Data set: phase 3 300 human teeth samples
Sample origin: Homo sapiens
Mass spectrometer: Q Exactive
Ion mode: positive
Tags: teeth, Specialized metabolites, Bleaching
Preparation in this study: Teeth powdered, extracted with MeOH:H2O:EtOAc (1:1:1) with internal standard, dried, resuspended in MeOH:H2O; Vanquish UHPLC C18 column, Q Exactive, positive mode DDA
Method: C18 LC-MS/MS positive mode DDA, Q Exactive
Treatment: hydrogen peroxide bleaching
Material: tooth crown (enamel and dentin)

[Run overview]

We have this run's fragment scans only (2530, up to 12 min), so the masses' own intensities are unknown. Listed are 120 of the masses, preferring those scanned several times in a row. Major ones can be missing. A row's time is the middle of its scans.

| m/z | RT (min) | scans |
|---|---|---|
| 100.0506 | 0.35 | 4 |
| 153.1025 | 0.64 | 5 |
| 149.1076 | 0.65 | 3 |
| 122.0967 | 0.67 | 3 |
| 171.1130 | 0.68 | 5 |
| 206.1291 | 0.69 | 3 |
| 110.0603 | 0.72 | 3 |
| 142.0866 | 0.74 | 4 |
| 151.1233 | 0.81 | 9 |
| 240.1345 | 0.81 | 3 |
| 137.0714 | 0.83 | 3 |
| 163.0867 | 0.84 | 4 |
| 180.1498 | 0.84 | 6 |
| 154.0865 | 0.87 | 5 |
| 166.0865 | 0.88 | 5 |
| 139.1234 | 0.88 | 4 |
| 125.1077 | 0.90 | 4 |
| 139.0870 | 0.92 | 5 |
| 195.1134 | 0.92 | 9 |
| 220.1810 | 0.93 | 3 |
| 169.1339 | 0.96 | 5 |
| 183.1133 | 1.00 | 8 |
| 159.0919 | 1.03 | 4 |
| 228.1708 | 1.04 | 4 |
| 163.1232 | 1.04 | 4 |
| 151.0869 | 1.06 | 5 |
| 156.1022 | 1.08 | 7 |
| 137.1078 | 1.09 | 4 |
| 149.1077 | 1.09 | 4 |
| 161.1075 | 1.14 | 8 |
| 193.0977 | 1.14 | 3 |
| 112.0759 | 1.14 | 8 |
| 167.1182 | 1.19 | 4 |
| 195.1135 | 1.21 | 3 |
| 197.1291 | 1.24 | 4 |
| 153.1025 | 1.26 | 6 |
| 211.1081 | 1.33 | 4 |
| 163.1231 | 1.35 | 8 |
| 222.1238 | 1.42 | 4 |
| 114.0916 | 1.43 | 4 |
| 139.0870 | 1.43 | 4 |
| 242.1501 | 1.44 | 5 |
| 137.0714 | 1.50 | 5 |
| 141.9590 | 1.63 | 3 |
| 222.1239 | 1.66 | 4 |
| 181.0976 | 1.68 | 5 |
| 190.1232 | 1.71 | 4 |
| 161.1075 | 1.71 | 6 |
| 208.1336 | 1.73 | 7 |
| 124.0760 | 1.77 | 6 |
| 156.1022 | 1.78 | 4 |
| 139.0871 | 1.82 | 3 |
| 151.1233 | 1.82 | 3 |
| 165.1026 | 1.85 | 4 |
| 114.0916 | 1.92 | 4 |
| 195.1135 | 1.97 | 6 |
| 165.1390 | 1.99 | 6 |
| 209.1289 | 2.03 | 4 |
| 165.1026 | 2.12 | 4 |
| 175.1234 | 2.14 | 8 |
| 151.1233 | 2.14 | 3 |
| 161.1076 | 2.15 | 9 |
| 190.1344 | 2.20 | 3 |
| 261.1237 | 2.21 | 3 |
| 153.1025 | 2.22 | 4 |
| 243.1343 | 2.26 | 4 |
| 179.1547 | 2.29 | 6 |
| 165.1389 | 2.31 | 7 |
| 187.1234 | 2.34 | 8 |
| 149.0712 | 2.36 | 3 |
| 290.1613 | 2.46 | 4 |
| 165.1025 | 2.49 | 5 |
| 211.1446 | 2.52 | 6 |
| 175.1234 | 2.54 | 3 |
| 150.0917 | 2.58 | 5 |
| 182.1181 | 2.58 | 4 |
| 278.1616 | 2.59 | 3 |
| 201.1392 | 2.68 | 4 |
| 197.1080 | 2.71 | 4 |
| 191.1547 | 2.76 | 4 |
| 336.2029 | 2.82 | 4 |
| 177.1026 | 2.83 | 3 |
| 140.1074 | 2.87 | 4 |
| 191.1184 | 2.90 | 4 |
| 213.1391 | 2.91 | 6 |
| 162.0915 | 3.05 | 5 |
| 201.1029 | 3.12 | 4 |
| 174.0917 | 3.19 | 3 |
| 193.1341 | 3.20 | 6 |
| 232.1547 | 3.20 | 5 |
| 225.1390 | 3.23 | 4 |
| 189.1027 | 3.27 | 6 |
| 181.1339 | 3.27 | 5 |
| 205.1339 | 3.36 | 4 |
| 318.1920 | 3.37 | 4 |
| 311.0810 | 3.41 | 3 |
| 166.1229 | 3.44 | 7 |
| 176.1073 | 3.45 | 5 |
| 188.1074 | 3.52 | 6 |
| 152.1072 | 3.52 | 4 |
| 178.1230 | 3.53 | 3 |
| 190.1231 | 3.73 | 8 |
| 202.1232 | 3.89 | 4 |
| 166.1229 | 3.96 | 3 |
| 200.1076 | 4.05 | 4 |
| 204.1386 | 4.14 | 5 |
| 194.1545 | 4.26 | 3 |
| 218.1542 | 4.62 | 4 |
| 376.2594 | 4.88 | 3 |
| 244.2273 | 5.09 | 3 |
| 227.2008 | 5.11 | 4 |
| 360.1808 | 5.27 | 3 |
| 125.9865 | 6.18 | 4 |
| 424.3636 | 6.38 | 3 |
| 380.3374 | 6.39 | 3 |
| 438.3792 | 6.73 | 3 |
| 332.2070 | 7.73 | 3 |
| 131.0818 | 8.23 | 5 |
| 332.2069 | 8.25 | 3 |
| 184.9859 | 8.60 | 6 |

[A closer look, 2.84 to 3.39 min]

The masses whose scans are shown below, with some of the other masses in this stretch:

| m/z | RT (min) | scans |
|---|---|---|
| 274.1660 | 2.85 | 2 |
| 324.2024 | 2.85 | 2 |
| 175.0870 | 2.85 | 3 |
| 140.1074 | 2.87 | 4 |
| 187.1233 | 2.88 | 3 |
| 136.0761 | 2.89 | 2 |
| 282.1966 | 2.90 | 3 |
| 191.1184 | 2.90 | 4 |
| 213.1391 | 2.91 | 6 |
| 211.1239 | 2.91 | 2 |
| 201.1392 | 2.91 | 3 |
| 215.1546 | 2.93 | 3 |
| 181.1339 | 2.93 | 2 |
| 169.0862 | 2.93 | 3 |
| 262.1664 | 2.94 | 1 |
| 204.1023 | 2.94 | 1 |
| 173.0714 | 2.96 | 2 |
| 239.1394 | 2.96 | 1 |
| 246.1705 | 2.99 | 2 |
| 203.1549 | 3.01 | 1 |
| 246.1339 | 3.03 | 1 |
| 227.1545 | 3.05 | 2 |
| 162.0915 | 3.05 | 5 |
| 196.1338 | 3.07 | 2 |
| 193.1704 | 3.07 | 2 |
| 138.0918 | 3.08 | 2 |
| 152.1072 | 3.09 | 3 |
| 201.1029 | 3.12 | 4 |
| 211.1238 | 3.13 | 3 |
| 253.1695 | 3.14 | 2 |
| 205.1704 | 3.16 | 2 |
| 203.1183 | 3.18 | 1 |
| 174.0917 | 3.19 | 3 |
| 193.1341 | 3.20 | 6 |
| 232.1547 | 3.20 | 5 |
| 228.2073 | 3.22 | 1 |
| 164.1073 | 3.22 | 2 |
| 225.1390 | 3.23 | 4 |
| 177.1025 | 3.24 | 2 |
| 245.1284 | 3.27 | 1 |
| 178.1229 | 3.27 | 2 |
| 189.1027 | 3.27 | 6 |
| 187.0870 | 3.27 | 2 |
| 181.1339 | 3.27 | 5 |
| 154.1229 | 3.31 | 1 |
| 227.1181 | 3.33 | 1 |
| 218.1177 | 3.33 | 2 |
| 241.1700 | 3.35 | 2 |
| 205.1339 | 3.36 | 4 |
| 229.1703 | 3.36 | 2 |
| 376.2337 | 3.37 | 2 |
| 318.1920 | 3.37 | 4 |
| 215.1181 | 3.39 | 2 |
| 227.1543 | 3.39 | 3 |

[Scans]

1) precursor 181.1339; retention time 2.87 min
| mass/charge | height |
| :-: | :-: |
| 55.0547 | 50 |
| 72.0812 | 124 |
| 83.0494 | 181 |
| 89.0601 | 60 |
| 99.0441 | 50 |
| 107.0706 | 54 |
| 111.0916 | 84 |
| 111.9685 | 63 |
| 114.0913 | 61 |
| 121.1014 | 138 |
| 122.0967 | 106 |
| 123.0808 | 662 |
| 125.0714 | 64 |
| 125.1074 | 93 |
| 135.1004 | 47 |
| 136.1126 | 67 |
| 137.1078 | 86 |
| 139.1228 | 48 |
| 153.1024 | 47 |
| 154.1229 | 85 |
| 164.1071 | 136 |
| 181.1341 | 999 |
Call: Ion formula C10H17N2O+; adduct and structure open.
Peak formulas, by exact mass: 181.1341 precursor; 164.1071 C10H14NO+; 154.1229 C9H16NO+; 153.1024 C8H13N2O+; 139.1228 C8H15N2+; 137.1078 C8H13N2+; 136.1126 C9H14N+; 125.1074 C7H13N2+; 125.0714 C6H9N2O+; 123.0808 C8H11O+; 122.0967 C8H12N+; 121.1014 C9H13+; 114.0913 C6H12NO+; 111.0916 C6H11N2+; 83.0494 C5H7O+; 72.0812 C4H10N+; 55.0547 C4H7+

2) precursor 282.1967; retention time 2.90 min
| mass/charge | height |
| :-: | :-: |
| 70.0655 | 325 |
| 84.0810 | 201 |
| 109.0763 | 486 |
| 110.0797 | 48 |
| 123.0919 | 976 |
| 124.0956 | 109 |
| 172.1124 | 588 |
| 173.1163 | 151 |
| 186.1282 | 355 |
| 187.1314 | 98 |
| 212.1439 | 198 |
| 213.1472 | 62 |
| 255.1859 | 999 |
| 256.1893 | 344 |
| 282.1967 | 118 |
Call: Ion formula C18H24N3+; adduct and structure open.
Peak formulas, by exact mass: 282.1967 precursor; 255.1859 C17H23N2+; 212.1439 C15H18N+; 186.1282 C13H16N+; 172.1124 C12H14N+; 123.0919 C7H11N2+; 109.0763 C6H9N2+; 84.0810 C5H10N+; 70.0655 C4H8N+

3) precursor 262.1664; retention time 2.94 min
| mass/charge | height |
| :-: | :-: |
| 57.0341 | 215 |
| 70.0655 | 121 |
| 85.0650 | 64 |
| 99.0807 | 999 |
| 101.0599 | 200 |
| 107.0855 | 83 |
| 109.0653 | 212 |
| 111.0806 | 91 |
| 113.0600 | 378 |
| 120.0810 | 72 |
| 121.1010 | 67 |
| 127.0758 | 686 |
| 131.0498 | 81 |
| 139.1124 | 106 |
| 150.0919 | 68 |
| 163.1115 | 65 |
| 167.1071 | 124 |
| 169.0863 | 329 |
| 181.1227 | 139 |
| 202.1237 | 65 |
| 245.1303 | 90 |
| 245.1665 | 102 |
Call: Likely formula C12H20O5 ([M+NH4]+, ion C12H24NO5+).
Peak formulas, by exact mass: 181.1227 C11H17O2+; 169.0863 C9H13O3+; 167.1071 C10H15O2+; 163.1115 C11H15O+; 150.0919 C9H12NO+; 139.1124 C9H15O+; 131.0498 C9H7O+; 127.0758 C7H11O2+; 121.1010 C9H13+; 113.0600 C6H9O2+; 111.0806 C7H11O+; 109.0653 C7H9O+; 107.0855 C8H11+; 101.0599 C5H9O2+; 99.0807 C6H11O+; 85.0650 C5H9O+; 57.0341 C3H5O+

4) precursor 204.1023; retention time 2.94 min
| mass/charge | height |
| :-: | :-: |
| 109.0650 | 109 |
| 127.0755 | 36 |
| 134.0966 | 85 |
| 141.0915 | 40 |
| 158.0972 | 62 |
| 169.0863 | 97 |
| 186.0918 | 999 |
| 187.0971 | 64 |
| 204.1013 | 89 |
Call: Likely formula C12H13NO2 ([M+H]+, ion C12H14NO2+).
Structure candidates for C12H13NO2 [M+H]+, most likely first: 3-[(phenylamino)methylidene]pentane-2,4-dione, CC(=O)C(=CNc1ccccc1)C(C)=O 0.25; none of these 0.75
Peak formulas, by exact mass: 204.1013 precursor; 186.0918 C12H12NO+; 158.0972 C11H12N+; 134.0966 C9H12N+; 109.0650 C7H9O+

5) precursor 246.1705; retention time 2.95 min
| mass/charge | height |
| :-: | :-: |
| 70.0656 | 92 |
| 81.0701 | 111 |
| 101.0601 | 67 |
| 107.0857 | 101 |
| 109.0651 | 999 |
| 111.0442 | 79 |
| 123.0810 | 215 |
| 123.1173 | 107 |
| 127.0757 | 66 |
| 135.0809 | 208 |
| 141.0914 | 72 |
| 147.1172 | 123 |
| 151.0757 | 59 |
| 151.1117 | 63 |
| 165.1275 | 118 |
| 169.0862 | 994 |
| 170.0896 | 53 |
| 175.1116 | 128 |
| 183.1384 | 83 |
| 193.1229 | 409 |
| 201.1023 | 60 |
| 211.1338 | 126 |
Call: Ion formula C12H24NO4+; adduct and structure open.
Peak formulas, by exact mass: 211.1338 C12H19O3+; 193.1229 C12H17O2+; 183.1384 C11H19O2+; 175.1116 C12H15O+; 169.0862 C9H13O3+; 165.1275 C11H17O+; 151.1117 C10H15O+; 151.0757 C9H11O2+; 147.1172 C11H15+; 141.0914 C8H13O2+; 135.0809 C9H11O+; 127.0757 C7H11O2+; 123.1173 C9H15+; 123.0810 C8H11O+; 111.0442 C6H7O2+; 109.0651 C7H9O+; 107.0857 C8H11+; 101.0601 C5H9O2+; 81.0701 C6H9+

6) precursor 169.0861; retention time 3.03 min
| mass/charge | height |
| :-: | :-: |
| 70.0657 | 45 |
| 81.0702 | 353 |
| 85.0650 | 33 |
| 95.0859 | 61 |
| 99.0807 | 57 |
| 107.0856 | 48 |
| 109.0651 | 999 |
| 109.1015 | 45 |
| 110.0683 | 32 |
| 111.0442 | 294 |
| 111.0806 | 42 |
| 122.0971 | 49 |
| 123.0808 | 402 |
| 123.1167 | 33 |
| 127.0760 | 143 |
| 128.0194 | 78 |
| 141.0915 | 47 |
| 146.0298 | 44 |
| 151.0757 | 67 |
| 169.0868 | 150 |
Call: Ion formula C9H13O3+; adduct and structure open.
Peak formulas, by exact mass: 169.0868 precursor; 151.0757 C9H11O2+; 141.0915 C8H13O2+; 127.0760 C7H11O2+; 123.0808 C8H11O+; 111.0806 C7H11O+; 111.0442 C6H7O2+; 109.0651 C7H9O+; 107.0856 C8H11+; 99.0807 C6H11O+; 95.0859 C7H11+; 81.0702 C6H9+

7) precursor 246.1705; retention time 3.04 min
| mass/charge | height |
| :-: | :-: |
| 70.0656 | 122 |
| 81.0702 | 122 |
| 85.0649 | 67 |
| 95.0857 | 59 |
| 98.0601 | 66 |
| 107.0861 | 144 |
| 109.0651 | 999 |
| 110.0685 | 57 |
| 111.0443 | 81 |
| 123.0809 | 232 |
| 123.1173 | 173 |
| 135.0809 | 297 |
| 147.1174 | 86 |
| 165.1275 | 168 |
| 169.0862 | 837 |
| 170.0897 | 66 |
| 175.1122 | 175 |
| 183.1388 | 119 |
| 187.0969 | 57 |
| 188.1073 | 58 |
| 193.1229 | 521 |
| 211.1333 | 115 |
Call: Likely formula C12H20O4 ([M+NH4]+, ion C12H24NO4+).
Peak formulas, by exact mass: 211.1333 C12H19O3+; 193.1229 C12H17O2+; 187.0969 C9H15O4+; 183.1388 C11H19O2+; 175.1122 C12H15O+; 169.0862 C9H13O3+; 165.1275 C11H17O+; 147.1174 C11H15+; 135.0809 C9H11O+; 123.1173 C9H15+; 123.0809 C8H11O+; 111.0443 C6H7O2+; 109.0651 C7H9O+; 107.0861 C8H11+; 95.0857 C7H11+; 85.0649 C5H9O+; 81.0702 C6H9+

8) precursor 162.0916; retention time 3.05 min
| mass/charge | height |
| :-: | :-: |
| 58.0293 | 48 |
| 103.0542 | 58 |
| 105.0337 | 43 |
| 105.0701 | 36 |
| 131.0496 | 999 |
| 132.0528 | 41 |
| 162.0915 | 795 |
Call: Ion formula C10H12NO+; adduct and structure open.
Peak formulas, by exact mass: 162.0915 precursor; 131.0496 C9H7O+; 105.0337 C7H5O+; 103.0542 C8H7+; 58.0293 C2H4NO+

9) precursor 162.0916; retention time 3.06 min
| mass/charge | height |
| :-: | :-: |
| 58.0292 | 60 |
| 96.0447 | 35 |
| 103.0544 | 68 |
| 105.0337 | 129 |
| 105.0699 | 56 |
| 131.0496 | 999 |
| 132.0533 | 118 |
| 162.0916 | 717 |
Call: Ion formula C10H12NO+; adduct and structure open.
Peak formulas, by exact mass: 162.0916 precursor; 131.0496 C9H7O+; 105.0699 C8H9+; 105.0337 C7H5O+; 103.0544 C8H7+; 58.0292 C2H4NO+

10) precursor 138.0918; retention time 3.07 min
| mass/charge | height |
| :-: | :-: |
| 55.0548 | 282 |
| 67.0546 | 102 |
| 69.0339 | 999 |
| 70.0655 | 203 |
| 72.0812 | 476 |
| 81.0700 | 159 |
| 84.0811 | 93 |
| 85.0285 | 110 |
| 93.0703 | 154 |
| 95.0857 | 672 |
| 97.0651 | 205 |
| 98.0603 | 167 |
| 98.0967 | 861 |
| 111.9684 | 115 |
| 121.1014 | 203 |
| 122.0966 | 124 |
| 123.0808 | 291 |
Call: Ion formula C8H12NO+; adduct and structure open.
Peak formulas, by exact mass: 98.0603 C5H8NO+; 97.0651 C6H9O+; 95.0857 C7H11+; 93.0703 C7H9+; 84.0811 C5H10N+; 81.0700 C6H9+; 72.0812 C4H10N+; 70.0655 C4H8N+; 69.0339 C4H5O+; 67.0546 C5H7+; 55.0548 C4H7+

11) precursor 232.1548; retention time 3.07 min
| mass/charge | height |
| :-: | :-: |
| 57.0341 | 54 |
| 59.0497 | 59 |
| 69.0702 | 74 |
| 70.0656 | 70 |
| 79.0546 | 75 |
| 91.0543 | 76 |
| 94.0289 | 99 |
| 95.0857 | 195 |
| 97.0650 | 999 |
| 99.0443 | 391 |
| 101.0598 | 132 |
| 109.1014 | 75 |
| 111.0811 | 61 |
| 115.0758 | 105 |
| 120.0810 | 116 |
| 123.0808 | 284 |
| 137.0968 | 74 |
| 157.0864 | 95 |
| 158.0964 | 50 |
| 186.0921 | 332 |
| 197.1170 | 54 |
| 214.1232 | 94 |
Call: Likely formula C11H18O4 ([M+NH4]+, ion C11H22NO4+).
Peak formulas, by exact mass: 197.1170 C11H17O3+; 157.0864 C8H13O3+; 137.0968 C9H13O+; 123.0808 C8H11O+; 115.0758 C6H11O2+; 111.0811 C7H11O+; 109.1014 C8H13+; 101.0598 C5H9O2+; 99.0443 C5H7O2+; 97.0650 C6H9O+; 95.0857 C7H11+; 91.0543 C7H7+; 79.0546 C6H7+; 69.0702 C5H9+; 59.0497 C3H7O+; 57.0341 C3H5O+

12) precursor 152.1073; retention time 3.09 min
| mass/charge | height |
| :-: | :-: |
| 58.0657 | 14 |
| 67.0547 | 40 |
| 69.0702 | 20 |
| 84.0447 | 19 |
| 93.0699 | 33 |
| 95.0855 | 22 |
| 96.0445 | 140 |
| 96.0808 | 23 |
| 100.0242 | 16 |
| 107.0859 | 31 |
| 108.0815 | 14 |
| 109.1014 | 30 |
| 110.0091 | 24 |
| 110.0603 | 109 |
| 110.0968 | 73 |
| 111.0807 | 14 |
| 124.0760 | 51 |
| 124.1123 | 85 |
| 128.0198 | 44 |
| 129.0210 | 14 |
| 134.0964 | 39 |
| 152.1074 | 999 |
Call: Ion formula C9H14NO+; adduct and structure open.
Peak formulas, by exact mass: 152.1074 precursor; 134.0964 C9H12N+; 124.1123 C8H14N+; 124.0760 C7H10NO+; 111.0807 C7H11O+; 110.0968 C7H12N+; 110.0603 C6H8NO+; 109.1014 C8H13+; 108.0815 C7H10N+; 107.0859 C8H11+; 96.0808 C6H10N+; 96.0445 C5H6NO+; 95.0855 C7H11+; 93.0699 C7H9+; 84.0447 C4H6NO+; 69.0702 C5H9+; 67.0547 C5H7+; 58.0657 C3H8N+

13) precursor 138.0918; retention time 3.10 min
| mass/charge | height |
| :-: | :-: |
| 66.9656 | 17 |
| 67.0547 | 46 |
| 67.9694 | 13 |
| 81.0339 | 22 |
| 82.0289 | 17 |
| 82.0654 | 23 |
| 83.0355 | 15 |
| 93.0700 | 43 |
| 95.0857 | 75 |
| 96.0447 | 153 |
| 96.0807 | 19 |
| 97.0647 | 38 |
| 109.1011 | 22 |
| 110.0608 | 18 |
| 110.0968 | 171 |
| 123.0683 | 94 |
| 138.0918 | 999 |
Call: Ion formula C8H12NO+; adduct and structure open.
Peak formulas, by exact mass: 138.0918 precursor; 123.0683 C7H9NO+•; 110.0968 C7H12N+; 110.0608 C6H8NO+; 97.0647 C6H9O+; 96.0807 C6H10N+; 96.0447 C5H6NO+; 95.0857 C7H11+; 93.0700 C7H9+; 82.0654 C5H8N+; 82.0289 C4H4NO+; 81.0339 C5H5O+; 67.0547 C5H7+

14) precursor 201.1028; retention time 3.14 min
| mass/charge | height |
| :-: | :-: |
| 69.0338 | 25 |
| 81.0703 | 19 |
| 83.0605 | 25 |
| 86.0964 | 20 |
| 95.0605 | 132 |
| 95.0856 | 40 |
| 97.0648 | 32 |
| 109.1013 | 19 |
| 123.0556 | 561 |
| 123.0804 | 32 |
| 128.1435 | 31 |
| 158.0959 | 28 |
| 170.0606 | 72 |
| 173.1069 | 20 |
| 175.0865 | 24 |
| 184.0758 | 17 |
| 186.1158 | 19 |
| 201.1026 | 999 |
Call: Ion formula C12H13N2O+; adduct and structure open.
Peak formulas, by exact mass: 201.1026 precursor; 175.0865 C10H11N2O+; 170.0606 C11H8NO+; 158.0959 C11H12N+; 123.0804 C8H11O+; 123.0556 C6H7N2O+; 95.0605 C5H7N2+; 83.0605 C4H7N2+; 69.0338 C4H5O+

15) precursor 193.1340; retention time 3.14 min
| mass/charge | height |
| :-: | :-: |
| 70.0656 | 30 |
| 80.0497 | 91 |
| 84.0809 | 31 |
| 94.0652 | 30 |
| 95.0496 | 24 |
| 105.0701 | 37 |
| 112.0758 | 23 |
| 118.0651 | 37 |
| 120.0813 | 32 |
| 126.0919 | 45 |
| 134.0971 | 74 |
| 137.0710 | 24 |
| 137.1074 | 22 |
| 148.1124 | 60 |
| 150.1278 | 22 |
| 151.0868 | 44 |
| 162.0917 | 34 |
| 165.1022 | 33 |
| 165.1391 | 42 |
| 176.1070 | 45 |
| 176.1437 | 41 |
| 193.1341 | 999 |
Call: Likely formula C11H16N2O ([M+H]+, ion C11H17N2O+).
Peak formulas, by exact mass: 193.1341 precursor; 176.1070 C11H14NO+; 165.1391 C10H17N2+; 165.1022 C9H13N2O+; 162.0917 C10H12NO+; 151.0868 C8H11N2O+; 150.1278 C10H16N+; 148.1124 C10H14N+; 137.1074 C8H13N2+; 137.0710 C7H9N2O+; 134.0971 C9H12N+; 126.0919 C7H12NO+; 120.0813 C8H10N+; 118.0651 C8H8N+; 112.0758 C6H10NO+; 105.0701 C8H9+; 95.0496 C6H7O+; 94.0652 C6H8N+; 84.0809 C5H10N+; 80.0497 C5H6N+; 70.0656 C4H8N+

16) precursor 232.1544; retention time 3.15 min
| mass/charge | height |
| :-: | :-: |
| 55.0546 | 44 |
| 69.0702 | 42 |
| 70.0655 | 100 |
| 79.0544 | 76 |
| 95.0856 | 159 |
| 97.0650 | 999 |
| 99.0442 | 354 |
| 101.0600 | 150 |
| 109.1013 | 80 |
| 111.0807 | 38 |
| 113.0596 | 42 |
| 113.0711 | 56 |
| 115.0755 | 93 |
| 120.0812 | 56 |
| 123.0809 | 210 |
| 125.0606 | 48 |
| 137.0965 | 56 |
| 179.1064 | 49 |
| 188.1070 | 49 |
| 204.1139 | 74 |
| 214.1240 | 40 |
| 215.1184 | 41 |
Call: Ion formula C11H22NO4+; adduct and structure open.
Peak formulas, by exact mass: 179.1064 C11H15O2+; 137.0965 C9H13O+; 125.0606 C7H9O2+; 123.0809 C8H11O+; 115.0755 C6H11O2+; 113.0596 C6H9O2+; 109.1013 C8H13+; 101.0600 C5H9O2+; 99.0442 C5H7O2+; 97.0650 C6H9O+; 95.0856 C7H11+; 79.0544 C6H7+; 69.0702 C5H9+; 55.0546 C4H7+

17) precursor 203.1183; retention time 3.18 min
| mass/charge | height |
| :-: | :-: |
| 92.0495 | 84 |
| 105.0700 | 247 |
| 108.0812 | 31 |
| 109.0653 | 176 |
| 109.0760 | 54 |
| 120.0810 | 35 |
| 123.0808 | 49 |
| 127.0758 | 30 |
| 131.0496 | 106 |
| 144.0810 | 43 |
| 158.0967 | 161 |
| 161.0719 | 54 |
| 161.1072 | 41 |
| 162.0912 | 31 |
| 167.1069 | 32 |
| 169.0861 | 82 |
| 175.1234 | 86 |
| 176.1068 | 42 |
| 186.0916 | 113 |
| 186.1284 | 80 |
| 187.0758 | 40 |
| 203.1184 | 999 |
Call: Best ion formula, uncertain: C12H15N2O+.
Peak formulas, by exact mass: 203.1184 precursor; 186.0916 C12H12NO+; 176.1068 C11H14NO+; 175.1234 C11H15N2+; 162.0912 C10H12NO+; 161.1072 C10H13N2+; 161.0719 C9H9N2O+; 158.0967 C11H12N+; 144.0810 C10H10N+; 131.0496 C9H7O+; 123.0808 C8H11O+; 120.0810 C8H10N+; 109.0760 C6H9N2+; 109.0653 C7H9O+; 108.0812 C7H10N+; 105.0700 C8H9+; 92.0495 C6H6N+

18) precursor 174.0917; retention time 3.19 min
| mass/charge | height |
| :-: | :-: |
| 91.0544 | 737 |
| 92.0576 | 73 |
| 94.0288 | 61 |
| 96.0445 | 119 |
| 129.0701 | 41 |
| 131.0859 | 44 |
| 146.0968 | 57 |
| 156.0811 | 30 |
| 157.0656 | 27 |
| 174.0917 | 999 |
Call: Ion formula C11H12NO+; adduct and structure open.
Peak formulas, by exact mass: 174.0917 precursor; 156.0811 C11H10N+; 146.0968 C10H12N+; 131.0859 C10H11+; 129.0701 C10H9+; 96.0445 C5H6NO+; 94.0288 C5H4NO+; 91.0544 C7H7+

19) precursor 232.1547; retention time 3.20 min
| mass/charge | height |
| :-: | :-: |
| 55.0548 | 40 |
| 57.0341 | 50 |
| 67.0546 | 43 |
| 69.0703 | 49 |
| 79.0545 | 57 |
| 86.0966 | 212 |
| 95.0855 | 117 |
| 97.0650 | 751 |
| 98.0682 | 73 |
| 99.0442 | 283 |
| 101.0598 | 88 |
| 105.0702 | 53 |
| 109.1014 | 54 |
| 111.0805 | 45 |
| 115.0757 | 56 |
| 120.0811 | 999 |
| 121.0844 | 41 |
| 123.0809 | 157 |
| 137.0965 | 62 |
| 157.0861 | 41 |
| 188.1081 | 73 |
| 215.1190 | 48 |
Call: Ion formula C11H22NO4+; adduct and structure open.
Peak formulas, by exact mass: 157.0861 C8H13O3+; 137.0965 C9H13O+; 123.0809 C8H11O+; 115.0757 C6H11O2+; 111.0805 C7H11O+; 109.1014 C8H13+; 105.0702 C8H9+; 101.0598 C5H9O2+; 99.0442 C5H7O2+; 97.0650 C6H9O+; 95.0855 C7H11+; 79.0545 C6H7+; 69.0703 C5H9+; 67.0546 C5H7+; 57.0341 C3H5O+; 55.0548 C4H7+

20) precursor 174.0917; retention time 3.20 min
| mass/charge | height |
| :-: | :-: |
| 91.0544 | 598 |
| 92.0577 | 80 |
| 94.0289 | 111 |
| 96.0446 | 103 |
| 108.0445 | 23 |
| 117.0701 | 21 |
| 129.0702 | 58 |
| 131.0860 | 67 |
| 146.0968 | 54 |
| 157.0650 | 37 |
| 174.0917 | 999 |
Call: Ion formula C11H12NO+; adduct and structure open.
Peak formulas, by exact mass: 174.0917 precursor; 157.0650 C11H9O+; 146.0968 C10H12N+; 131.0860 C10H11+; 129.0702 C10H9+; 96.0446 C5H6NO+; 94.0289 C5H4NO+; 91.0544 C7H7+

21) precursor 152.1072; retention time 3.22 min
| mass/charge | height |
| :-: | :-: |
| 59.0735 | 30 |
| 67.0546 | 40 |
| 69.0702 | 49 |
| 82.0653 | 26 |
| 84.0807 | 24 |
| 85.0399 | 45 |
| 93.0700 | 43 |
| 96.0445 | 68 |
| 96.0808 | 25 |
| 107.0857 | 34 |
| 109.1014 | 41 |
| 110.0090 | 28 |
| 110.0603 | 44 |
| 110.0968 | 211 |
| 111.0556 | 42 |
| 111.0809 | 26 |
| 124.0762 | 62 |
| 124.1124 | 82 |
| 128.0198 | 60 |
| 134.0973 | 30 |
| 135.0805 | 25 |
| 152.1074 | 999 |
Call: Ion formula C9H14NO+; adduct and structure open.
Peak formulas, by exact mass: 152.1074 precursor; 135.0805 C9H11O+; 134.0973 C9H12N+; 124.1124 C8H14N+; 124.0762 C7H10NO+; 111.0809 C7H11O+; 110.0968 C7H12N+; 110.0603 C6H8NO+; 109.1014 C8H13+; 107.0857 C8H11+; 96.0808 C6H10N+; 96.0445 C5H6NO+; 93.0700 C7H9+; 84.0807 C5H10N+; 82.0653 C5H8N+; 69.0702 C5H9+; 67.0546 C5H7+

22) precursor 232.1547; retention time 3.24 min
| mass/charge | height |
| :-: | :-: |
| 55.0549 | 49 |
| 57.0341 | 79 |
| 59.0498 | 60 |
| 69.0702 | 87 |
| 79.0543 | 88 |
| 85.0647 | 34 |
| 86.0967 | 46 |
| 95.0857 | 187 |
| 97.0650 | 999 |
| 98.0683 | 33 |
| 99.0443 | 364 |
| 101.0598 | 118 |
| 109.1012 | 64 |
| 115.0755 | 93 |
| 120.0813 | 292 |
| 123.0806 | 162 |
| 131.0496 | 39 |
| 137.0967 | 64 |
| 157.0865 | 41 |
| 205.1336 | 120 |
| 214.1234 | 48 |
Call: Ion formula C11H22NO4+; adduct and structure open.
Peak formulas, by exact mass: 157.0865 C8H13O3+; 137.0967 C9H13O+; 123.0806 C8H11O+; 115.0755 C6H11O2+; 109.1012 C8H13+; 101.0598 C5H9O2+; 99.0443 C5H7O2+; 97.0650 C6H9O+; 95.0857 C7H11+; 79.0543 C6H7+; 69.0702 C5H9+; 59.0498 C3H7O+; 57.0341 C3H5O+; 55.0549 C4H7+

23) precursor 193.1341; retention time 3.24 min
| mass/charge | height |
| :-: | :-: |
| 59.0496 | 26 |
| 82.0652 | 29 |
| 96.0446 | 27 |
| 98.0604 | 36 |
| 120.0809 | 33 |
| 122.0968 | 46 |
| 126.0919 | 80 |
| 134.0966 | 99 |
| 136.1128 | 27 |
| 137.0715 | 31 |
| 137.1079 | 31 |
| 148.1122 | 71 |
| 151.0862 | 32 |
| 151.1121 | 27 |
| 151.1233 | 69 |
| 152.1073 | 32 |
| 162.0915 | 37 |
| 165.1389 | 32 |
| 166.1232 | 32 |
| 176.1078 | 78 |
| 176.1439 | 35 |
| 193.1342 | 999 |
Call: Best ion formula, uncertain: C11H17N2O+.
Peak formulas, by exact mass: 193.1342 precursor; 176.1078 C11H14NO+; 166.1232 C10H16NO+; 165.1389 C10H17N2+; 162.0915 C10H12NO+; 152.1073 C9H14NO+; 151.1233 C9H15N2+; 151.1121 C10H15O+; 151.0862 C8H11N2O+; 148.1122 C10H14N+; 137.1079 C8H13N2+; 137.0715 C7H9N2O+; 136.1128 C9H14N+; 134.0966 C9H12N+; 126.0919 C7H12NO+; 122.0968 C8H12N+; 120.0809 C8H10N+; 98.0604 C5H8NO+; 96.0446 C5H6NO+; 82.0652 C5H8N+; 59.0496 C3H7O+

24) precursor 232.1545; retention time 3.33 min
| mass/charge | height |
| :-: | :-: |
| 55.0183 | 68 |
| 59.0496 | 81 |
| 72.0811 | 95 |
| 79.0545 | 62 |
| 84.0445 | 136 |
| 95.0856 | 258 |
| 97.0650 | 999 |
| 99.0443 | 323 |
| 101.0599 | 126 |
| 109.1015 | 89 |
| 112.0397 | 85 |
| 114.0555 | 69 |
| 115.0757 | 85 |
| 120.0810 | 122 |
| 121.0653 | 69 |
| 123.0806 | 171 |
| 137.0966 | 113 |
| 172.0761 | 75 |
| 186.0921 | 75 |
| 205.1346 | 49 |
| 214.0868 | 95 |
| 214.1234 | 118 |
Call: Likely formula C11H18O4 ([M+NH4]+, ion C11H22NO4+).
Peak formulas, by exact mass: 137.0966 C9H13O+; 123.0806 C8H11O+; 121.0653 C8H9O+; 115.0757 C6H11O2+; 109.1015 C8H13+; 101.0599 C5H9O2+; 99.0443 C5H7O2+; 97.0650 C6H9O+; 95.0856 C7H11+; 79.0545 C6H7+; 59.0496 C3H7O+; 55.0183 C3H3O+

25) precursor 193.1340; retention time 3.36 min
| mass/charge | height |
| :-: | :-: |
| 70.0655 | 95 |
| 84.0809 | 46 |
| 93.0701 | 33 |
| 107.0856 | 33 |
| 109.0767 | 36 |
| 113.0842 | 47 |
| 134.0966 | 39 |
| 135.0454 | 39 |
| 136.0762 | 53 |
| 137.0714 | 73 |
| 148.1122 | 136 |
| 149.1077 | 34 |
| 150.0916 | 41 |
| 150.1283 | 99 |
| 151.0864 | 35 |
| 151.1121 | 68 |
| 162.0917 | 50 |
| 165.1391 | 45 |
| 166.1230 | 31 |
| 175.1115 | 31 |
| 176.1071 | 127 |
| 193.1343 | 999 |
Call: Best ion formula, uncertain: C11H17N2O+.
Peak formulas, by exact mass: 193.1343 precursor; 176.1071 C11H14NO+; 166.1230 C10H16NO+; 165.1391 C10H17N2+; 162.0917 C10H12NO+; 151.1121 C10H15O+; 151.0864 C8H11N2O+; 150.1283 C10H16N+; 150.0916 C9H12NO+; 149.1077 C9H13N2+; 148.1122 C10H14N+; 137.0714 C7H9N2O+; 136.0762 C8H10NO+; 134.0966 C9H12N+; 109.0767 C6H9N2+; 107.0856 C8H11+; 93.0701 C7H9+; 84.0809 C5H10N+; 70.0655 C4H8N+

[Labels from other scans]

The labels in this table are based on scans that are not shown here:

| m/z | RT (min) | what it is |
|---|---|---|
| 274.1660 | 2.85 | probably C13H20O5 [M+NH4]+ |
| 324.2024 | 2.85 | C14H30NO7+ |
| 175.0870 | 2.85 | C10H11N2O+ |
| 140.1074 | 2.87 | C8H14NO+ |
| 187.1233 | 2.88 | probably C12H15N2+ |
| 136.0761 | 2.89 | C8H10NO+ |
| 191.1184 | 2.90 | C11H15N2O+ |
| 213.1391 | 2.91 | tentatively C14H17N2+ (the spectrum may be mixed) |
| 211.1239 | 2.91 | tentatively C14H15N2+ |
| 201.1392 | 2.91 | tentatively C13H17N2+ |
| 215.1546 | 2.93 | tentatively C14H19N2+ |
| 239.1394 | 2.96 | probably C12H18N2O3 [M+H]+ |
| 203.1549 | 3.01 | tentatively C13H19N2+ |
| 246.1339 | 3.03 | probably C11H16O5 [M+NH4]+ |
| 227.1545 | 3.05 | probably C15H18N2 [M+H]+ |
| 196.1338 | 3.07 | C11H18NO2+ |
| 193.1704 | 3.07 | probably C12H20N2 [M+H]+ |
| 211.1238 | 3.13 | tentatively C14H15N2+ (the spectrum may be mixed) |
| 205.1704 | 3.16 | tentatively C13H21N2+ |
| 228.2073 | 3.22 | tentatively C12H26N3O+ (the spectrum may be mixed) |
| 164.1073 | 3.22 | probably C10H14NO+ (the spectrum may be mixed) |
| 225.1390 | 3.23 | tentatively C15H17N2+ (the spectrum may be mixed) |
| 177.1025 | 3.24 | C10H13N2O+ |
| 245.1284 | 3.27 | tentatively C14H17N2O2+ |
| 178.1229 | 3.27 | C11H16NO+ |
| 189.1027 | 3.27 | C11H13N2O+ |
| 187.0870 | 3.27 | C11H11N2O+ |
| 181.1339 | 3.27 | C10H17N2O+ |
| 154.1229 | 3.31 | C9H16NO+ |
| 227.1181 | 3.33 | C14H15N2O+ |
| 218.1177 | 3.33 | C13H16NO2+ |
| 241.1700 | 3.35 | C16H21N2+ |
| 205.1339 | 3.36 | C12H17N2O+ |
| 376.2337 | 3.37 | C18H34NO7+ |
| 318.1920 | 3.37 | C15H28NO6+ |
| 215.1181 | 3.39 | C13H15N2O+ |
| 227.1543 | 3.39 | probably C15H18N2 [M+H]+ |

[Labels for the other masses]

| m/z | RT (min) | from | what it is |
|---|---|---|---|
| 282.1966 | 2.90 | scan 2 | C18H24N3+ |
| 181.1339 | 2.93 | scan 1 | C10H17N2O+ |
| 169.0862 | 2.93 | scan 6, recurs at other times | C9H13O3+ (perhaps background, or a peak's tail) |
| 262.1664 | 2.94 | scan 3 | probably C12H20O5 [M+NH4]+ |
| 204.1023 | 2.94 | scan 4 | probably C12H13NO2 [M+H]+ |
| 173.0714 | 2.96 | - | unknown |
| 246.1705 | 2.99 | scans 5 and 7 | probably C12H20O4 [M+NH4]+ |
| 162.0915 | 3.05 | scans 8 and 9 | C10H12NO+ |
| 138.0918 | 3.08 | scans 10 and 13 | C8H12NO+ |
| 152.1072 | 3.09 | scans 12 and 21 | C9H14NO+ |
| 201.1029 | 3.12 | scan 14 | C12H13N2O+ |
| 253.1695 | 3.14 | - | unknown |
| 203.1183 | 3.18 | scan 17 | tentatively C12H15N2O+ |
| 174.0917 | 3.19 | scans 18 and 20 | C11H12NO+ |
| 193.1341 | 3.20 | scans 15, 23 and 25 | probably C11H16N2O [M+H]+ |
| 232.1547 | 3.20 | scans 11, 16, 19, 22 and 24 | probably C11H18O4 [M+NH4]+ |
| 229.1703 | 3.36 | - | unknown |